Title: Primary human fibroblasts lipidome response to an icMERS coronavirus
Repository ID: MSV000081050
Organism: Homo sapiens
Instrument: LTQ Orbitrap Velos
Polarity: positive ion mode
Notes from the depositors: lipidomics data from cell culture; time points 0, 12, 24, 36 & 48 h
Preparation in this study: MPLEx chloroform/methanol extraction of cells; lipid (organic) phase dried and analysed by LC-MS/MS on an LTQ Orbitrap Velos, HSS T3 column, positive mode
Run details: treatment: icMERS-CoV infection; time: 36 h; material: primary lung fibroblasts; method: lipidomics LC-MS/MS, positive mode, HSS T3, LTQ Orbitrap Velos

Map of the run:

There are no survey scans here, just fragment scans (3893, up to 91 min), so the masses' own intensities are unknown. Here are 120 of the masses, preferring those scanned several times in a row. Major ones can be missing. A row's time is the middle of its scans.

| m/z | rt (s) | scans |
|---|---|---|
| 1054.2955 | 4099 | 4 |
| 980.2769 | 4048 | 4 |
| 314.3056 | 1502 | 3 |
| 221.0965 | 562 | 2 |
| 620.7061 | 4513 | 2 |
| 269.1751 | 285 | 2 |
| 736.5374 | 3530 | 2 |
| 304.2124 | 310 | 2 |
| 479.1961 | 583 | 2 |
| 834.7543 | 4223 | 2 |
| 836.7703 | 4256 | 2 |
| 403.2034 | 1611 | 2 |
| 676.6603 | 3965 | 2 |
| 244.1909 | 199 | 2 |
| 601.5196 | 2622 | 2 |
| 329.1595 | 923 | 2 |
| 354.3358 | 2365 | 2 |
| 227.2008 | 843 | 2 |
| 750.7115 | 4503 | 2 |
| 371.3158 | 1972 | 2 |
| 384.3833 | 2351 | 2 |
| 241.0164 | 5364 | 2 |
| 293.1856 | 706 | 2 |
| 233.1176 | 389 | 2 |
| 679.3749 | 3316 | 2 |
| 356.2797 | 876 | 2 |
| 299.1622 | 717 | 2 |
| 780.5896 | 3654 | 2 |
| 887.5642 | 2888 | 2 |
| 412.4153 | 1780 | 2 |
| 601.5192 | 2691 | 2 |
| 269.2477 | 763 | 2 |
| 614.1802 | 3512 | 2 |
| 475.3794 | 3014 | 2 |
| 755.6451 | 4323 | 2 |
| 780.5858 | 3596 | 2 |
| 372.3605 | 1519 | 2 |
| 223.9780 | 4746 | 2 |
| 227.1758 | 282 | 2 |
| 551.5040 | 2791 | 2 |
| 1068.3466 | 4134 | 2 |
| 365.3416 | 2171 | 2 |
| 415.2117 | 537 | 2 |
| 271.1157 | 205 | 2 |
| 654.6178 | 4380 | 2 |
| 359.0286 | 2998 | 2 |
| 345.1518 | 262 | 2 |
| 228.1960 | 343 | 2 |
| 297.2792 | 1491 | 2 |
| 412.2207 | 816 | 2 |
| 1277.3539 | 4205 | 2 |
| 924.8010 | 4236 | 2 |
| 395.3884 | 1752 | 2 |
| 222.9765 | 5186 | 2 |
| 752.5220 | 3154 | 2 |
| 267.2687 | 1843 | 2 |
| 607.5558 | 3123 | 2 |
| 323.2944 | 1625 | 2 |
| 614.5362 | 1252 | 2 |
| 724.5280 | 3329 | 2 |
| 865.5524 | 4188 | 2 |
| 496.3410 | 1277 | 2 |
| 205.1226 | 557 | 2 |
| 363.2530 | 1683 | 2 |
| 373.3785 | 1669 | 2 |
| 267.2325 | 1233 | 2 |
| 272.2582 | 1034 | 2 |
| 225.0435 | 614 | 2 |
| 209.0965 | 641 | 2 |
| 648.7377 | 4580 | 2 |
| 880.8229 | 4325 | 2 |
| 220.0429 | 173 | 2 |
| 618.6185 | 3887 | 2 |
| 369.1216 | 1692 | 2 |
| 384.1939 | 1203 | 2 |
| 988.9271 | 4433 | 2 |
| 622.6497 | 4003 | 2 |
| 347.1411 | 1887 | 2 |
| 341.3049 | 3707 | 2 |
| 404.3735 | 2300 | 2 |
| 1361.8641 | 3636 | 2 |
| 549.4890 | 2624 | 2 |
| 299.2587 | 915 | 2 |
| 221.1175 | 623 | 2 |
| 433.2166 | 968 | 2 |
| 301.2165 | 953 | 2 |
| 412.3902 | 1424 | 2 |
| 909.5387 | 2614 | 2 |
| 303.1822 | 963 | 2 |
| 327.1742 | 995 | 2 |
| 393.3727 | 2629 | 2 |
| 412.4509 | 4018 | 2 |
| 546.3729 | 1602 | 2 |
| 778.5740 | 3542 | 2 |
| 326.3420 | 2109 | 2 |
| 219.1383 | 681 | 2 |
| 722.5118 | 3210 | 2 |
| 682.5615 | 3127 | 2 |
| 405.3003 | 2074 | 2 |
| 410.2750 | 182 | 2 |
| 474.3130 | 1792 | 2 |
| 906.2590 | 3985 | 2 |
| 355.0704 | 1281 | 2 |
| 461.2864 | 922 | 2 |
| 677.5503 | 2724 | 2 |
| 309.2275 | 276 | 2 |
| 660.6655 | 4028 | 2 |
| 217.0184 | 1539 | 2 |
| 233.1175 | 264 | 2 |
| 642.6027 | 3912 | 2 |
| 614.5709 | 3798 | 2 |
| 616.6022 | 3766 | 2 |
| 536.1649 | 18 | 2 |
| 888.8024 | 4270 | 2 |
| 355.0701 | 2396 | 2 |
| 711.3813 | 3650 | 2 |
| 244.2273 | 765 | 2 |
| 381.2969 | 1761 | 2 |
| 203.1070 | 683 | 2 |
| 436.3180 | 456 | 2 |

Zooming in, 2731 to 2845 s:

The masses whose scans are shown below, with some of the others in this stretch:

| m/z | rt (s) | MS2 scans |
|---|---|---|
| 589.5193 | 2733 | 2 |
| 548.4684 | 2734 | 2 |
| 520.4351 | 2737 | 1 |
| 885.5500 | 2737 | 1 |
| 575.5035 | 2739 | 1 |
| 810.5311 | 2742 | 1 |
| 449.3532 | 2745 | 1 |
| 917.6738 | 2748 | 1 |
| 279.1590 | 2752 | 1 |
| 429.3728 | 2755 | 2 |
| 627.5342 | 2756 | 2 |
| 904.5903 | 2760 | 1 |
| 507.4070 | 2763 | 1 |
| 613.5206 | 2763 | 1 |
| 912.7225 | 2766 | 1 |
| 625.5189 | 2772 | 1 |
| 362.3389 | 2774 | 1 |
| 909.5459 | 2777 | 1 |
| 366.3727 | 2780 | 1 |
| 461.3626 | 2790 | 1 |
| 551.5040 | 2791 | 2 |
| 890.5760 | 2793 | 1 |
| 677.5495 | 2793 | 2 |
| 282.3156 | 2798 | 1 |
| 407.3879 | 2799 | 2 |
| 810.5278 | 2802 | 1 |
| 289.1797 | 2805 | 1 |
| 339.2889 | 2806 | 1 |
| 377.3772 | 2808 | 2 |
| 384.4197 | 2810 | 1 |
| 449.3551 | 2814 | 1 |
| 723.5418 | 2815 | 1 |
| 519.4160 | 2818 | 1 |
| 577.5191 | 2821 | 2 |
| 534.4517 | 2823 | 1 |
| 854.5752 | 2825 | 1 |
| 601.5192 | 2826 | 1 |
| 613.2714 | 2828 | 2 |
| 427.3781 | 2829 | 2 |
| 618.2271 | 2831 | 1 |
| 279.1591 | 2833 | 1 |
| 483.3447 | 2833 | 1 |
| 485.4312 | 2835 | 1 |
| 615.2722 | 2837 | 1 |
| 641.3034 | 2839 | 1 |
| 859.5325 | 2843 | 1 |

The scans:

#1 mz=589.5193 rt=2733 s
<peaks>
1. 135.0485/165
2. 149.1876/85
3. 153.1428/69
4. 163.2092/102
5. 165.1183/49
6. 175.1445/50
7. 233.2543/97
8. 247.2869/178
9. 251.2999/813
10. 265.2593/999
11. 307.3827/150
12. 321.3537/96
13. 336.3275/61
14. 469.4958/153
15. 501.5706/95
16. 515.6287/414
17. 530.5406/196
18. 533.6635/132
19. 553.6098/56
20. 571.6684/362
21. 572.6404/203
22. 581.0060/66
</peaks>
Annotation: The ion is C38H69O4+. This scan alone may not settle the call. Some main peaks are unassigned, so the spectrum may be mixed.

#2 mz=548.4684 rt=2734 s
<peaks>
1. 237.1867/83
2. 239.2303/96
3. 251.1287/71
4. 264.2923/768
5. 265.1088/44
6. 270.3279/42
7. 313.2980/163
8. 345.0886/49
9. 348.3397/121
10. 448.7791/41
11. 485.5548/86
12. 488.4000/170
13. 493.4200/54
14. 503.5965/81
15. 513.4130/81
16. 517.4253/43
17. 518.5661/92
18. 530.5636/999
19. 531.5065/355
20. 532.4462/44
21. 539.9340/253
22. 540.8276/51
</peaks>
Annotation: Best ion formula, uncertain: C34H62NO4+. This scan alone may not settle the call. Some main peaks are unassigned, so the spectrum may be mixed.

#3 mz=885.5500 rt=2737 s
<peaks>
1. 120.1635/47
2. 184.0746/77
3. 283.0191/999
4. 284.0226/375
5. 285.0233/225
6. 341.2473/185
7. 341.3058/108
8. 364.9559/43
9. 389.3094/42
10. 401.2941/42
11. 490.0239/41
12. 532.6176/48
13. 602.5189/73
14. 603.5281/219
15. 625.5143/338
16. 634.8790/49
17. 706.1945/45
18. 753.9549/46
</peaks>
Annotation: A weak lead: PI 36:2, C45H83O13P, [M+Na]+.
Peaks:
341.3058: C21H41O3+
341.2473: C23H33O2+
283.0191: C6H13NaO9P+

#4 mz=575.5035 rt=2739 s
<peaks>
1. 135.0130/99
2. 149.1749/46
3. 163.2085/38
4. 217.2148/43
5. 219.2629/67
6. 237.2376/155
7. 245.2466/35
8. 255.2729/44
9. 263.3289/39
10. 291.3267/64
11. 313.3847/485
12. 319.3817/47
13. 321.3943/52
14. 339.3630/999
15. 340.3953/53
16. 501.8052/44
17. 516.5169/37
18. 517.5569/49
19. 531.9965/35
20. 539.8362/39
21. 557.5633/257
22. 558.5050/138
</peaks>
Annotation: Best ion formula, uncertain: C37H67O4+.

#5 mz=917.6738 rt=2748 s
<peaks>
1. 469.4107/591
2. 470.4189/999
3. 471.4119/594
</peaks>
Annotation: Best ion formula, uncertain: C53H94N2O8P+. This scan alone may not settle the call.
Peaks:
470.4189: C28H56NO4+

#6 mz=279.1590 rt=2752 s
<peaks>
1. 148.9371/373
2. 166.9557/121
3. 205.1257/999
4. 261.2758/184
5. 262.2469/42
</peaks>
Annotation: The ion is C16H23O4+. This scan alone may not settle the call. Some main peaks are unassigned, so the spectrum may be mixed.

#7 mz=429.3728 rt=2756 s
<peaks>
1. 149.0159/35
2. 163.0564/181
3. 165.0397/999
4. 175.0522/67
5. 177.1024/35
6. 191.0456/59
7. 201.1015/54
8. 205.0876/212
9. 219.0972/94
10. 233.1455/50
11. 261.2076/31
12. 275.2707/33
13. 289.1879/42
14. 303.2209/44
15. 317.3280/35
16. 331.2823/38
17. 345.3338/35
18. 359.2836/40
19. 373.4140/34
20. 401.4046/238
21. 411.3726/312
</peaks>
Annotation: The ion is C29H49O2+. This scan alone may not settle the call. Some main peaks are unassigned, so the spectrum may be mixed.

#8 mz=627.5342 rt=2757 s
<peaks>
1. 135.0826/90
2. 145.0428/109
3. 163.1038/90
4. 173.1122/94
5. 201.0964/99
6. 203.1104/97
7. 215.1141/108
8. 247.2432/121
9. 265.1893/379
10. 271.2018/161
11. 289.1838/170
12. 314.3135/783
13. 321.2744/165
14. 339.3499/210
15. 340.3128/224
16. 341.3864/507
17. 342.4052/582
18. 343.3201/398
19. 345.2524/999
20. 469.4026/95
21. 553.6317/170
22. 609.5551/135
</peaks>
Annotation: Best ion formula, uncertain: C41H71O4+. Some main peaks are unassigned, so the spectrum may be mixed.

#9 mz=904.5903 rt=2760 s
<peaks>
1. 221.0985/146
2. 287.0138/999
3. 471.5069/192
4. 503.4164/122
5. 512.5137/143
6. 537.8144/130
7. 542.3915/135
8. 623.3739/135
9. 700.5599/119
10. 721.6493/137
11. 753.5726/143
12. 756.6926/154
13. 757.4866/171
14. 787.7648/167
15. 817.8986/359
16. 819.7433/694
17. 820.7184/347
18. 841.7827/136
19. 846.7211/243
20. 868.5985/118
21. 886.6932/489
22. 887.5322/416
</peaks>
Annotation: Best ion formula, uncertain: C47H87NO13P+.

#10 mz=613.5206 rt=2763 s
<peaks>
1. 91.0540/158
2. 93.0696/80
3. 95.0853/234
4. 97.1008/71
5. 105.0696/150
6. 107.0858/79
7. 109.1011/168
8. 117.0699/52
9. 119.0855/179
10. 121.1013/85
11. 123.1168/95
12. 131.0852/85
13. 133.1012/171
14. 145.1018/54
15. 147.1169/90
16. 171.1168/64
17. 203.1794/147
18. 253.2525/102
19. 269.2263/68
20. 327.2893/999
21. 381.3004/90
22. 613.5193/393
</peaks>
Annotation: Best ion formula, uncertain: C40H69O4+.
Peaks:
613.5193: C40H69O4+ precursor
381.3004: C23H41O4+
327.2893: C20H39O3+
269.2263: C20H29+
253.2525: C17H33O+
203.1794: C15H23+
171.1168: C13H15+
147.1169: C11H15+
145.1018: C11H13+
133.1012: C10H13+
131.0852: C10H11+
123.1168: C9H15+
121.1013: C9H13+
119.0855: C9H11+
117.0699: C9H9+
109.1011: C8H13+
107.0858: C8H11+
105.0696: C8H9+
97.1008: C7H13+
95.0853: C7H11+
93.0696: C7H9+
91.0540: C7H7+

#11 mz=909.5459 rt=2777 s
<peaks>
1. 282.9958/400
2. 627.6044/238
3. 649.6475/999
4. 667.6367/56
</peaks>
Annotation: Best ion formula, uncertain: C47H83NaO13P+. Another ion of the same compound would help confirm this. Some main peaks are unassigned, so the spectrum may be mixed.

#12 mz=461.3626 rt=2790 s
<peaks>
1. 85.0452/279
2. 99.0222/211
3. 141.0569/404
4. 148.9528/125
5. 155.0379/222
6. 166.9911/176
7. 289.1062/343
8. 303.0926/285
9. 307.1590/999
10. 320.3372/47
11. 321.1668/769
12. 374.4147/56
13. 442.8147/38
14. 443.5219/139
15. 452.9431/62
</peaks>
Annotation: The ion is C29H49O4+. This scan alone may not settle the call. Some main peaks are unassigned, so the spectrum may be mixed.

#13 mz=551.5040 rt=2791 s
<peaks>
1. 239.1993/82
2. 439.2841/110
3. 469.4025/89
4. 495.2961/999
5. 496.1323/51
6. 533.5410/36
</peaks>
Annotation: Best ion formula, uncertain: C35H67O4+. Some main peaks are unassigned, so the spectrum may be mixed.

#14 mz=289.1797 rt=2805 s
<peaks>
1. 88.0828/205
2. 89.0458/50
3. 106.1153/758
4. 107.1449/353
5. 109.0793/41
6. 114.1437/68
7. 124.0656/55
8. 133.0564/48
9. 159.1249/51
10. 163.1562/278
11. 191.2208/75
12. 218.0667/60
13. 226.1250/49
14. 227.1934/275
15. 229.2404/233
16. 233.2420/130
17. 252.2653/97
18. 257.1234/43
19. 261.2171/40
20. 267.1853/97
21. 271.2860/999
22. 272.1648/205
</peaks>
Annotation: The ion is C18H25O3+. This scan alone may not settle the call. Some main peaks are unassigned, so the spectrum may be mixed.

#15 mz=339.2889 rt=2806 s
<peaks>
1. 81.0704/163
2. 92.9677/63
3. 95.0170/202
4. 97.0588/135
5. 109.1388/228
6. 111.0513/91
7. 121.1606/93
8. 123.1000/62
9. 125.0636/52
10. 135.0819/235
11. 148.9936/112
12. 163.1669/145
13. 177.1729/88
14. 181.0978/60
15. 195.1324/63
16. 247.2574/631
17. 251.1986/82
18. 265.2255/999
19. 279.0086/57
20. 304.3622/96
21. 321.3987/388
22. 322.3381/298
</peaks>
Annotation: The ion is C21H39O3+. This scan alone may not settle the call. Some main peaks are unassigned, so the spectrum may be mixed.

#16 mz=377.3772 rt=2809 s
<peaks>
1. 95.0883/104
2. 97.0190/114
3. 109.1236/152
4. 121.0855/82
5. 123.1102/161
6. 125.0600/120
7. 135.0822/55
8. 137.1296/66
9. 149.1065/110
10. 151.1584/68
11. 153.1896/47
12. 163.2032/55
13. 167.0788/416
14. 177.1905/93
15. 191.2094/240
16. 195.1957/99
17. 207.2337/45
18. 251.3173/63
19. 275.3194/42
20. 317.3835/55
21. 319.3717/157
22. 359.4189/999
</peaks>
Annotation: Best ion formula, uncertain: C26H49O+. This scan alone may not settle the call. Some main peaks are unassigned, so the spectrum may be mixed.

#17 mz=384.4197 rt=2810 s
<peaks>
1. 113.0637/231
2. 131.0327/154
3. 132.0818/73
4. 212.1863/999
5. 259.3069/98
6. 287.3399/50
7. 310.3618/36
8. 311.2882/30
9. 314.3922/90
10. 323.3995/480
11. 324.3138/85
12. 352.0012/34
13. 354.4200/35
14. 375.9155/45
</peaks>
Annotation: Best ion formula, uncertain: C25H54NO+. This scan alone may not settle the call. Some main peaks are unassigned, so the spectrum may be mixed.

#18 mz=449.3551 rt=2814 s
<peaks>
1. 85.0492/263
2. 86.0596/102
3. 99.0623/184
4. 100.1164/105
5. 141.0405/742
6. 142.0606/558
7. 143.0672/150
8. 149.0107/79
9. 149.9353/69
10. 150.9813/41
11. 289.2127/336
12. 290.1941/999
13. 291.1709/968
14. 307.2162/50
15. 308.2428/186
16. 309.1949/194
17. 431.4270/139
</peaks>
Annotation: Fragments with one fitting formula: 142.0606 C5H8N3O2+, 86.0596 C4H8NO+.

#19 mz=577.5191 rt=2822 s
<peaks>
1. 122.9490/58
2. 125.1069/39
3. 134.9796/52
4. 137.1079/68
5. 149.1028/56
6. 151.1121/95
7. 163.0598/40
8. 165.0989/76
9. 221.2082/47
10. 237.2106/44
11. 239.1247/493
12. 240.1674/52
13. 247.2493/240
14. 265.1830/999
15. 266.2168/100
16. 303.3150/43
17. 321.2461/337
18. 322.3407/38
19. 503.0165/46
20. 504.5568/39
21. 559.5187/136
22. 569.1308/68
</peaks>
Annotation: The ion is C37H69O4+. This scan alone may not settle the call. Some main peaks are unassigned, so the spectrum may be mixed.

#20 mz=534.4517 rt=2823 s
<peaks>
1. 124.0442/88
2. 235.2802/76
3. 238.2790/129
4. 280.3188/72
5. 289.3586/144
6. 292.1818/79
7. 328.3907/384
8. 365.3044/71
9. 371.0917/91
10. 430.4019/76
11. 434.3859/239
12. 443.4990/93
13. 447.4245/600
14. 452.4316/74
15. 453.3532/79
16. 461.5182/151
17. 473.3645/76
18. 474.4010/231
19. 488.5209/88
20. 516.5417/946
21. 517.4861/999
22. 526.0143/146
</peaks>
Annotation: The ion is C33H60NO4+. This scan alone may not settle the call. Some main peaks are unassigned, so the spectrum may be mixed.

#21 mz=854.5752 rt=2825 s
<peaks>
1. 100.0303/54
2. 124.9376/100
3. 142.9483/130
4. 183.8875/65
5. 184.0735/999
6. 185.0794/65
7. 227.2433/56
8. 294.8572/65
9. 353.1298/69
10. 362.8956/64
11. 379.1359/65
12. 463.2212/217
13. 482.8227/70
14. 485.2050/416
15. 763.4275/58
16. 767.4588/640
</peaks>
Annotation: Best ion formula, uncertain: C43H85NO13P+. Another ion of the same compound would help confirm this.

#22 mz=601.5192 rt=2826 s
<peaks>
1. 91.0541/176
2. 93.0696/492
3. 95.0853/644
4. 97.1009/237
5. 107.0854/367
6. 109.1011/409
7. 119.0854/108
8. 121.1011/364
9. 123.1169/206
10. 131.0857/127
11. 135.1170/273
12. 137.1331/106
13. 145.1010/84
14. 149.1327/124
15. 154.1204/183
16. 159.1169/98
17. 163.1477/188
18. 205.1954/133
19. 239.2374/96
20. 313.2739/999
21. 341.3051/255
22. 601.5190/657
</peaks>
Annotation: Best ion formula, uncertain: C39H69O4+.
Peaks:
601.5190: C39H69O4+ precursor
341.3051: C21H41O3+
313.2739: C19H37O3+
239.2374: C16H31O+
205.1954: C15H25+
163.1477: C12H19+
159.1169: C12H15+
149.1327: C11H17+
145.1010: C11H13+
137.1331: C10H17+
135.1170: C10H15+
131.0857: C10H11+
123.1169: C9H15+
121.1011: C9H13+
119.0854: C9H11+
109.1011: C8H13+
107.0854: C8H11+
97.1009: C7H13+
95.0853: C7H11+
93.0696: C7H9+
91.0541: C7H7+

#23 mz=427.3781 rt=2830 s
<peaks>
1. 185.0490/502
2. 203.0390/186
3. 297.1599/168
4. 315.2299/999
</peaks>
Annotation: The ion is C26H51O4+. This scan alone may not settle the call. Some main peaks are unassigned, so the spectrum may be mixed.

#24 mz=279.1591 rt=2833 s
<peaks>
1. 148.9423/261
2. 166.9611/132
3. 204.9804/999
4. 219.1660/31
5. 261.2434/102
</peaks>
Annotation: The ion is C16H23O4+. This scan alone may not settle the call. Some main peaks are unassigned, so the spectrum may be mixed.

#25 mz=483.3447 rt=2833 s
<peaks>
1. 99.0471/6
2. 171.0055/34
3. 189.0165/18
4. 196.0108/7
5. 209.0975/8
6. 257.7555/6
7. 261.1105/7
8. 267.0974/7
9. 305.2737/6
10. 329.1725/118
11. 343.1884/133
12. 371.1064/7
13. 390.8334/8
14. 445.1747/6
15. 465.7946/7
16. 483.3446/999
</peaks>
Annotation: Likely formula C29H48O4 ([M+Na]+, ion C29H48NaO4+). Likely class: Benzene and substituted derivatives.
Peaks:
483.3446: C29H48NaO4+ precursor
343.1884: C19H28NaO4+
329.1725: C18H26NaO4+
261.1105: C13H18NaO4+
189.0165: C8H6NaO4+
Chance of each structure for C29H48O4 [M+Na]+:
1-O-decyl 2-O-undecyl benzene-1,2-dicarboxylate, CCCCCCCCCCCOC(=O)c1ccccc1C(=O)OCCCCCCCCCC (27%)
1-O-decyl 2-O-(9-methyldecyl) benzene-1,2-dicarboxylate, CCCCCCCCCCOC(=O)c1ccccc1C(=O)OCCCCCCCCC(C)C (10%)
CC(C)CCCCCCCCOC(=O)c1ccccc1C(=O)OCCCCCCCC(C)C (7%)
2-O-(8-methylnonyl) 1-O-undecyl benzene-1,2-dicarboxylate, CCCCCCCCCCCOC(=O)c1ccccc1C(=O)OCCCCCCCC(C)C (5%)
none of these (51%)

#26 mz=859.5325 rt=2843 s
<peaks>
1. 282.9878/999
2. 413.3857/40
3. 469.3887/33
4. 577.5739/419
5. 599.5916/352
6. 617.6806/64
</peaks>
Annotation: Best ion formula, uncertain: C43H81NaO13P+. This scan alone may not settle the call.

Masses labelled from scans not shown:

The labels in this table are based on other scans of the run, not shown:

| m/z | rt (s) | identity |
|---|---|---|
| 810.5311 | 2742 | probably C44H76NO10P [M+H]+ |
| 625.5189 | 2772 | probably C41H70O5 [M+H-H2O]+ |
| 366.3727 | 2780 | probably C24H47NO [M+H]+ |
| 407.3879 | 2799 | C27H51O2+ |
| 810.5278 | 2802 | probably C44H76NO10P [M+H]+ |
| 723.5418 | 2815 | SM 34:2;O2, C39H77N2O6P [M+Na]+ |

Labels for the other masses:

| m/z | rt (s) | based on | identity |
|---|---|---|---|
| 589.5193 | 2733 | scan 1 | probably C38H69O4+ (the spectrum may be mixed) |
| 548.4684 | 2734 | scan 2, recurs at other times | tentatively C34H62NO4+ (the spectrum may be mixed) (perhaps background, or a peak's tail) |
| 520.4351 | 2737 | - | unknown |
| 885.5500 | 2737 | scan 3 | tentatively PI 36:2, C45H83O13P [M+Na]+ |
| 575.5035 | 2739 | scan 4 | tentatively C37H67O4+ |
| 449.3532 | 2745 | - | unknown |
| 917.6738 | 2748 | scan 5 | tentatively C53H94N2O8P+ |
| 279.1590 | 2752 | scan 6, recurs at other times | probably C16H23O4+ (the spectrum may be mixed) (perhaps background, or a peak's tail) |
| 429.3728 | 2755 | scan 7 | probably C29H49O2+ (the spectrum may be mixed) |
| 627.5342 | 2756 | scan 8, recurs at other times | tentatively C41H71O4+ (the spectrum may be mixed) (perhaps background, or a peak's tail) |
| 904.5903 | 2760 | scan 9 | tentatively C47H87NO13P+ |
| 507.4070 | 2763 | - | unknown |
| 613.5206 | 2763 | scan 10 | tentatively C40H69O4+ |
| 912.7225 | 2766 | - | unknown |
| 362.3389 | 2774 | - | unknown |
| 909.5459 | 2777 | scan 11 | tentatively C47H83NaO13P+ (the spectrum may be mixed) |
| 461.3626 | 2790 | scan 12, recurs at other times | probably C29H49O4+ (the spectrum may be mixed) (perhaps background, or a peak's tail) |
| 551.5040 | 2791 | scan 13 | tentatively C35H67O4+ (the spectrum may be mixed) |
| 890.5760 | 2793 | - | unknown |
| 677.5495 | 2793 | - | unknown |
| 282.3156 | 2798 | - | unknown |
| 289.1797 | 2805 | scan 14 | probably C18H25O3+ (the spectrum may be mixed) |
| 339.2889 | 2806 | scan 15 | probably C21H39O3+ (the spectrum may be mixed) |
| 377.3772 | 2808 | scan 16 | tentatively C26H49O+ (the spectrum may be mixed) |
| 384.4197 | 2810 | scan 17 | tentatively C25H54NO+ (the spectrum may be mixed) |
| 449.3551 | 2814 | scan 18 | unknown |
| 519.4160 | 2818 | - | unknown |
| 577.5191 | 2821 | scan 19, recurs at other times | probably C37H69O4+ (the spectrum may be mixed) (perhaps background, or a peak's tail) |
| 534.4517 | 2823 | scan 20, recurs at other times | probably C33H60NO4+ (the spectrum may be mixed) (perhaps background, or a peak's tail) |
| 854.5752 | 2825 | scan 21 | tentatively C43H85NO13P+ |
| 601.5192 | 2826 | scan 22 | tentatively C39H69O4+ |
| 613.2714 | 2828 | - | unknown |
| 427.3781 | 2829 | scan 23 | probably C26H51O4+ (the spectrum may be mixed) |
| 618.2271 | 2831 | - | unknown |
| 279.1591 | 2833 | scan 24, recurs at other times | probably C16H23O4+ (the spectrum may be mixed) (perhaps background, or a peak's tail) |
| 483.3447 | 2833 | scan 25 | probably C29H48O4 [M+Na]+ |
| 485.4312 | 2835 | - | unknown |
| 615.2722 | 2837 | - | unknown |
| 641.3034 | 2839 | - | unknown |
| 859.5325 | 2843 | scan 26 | tentatively C43H81NaO13P+ |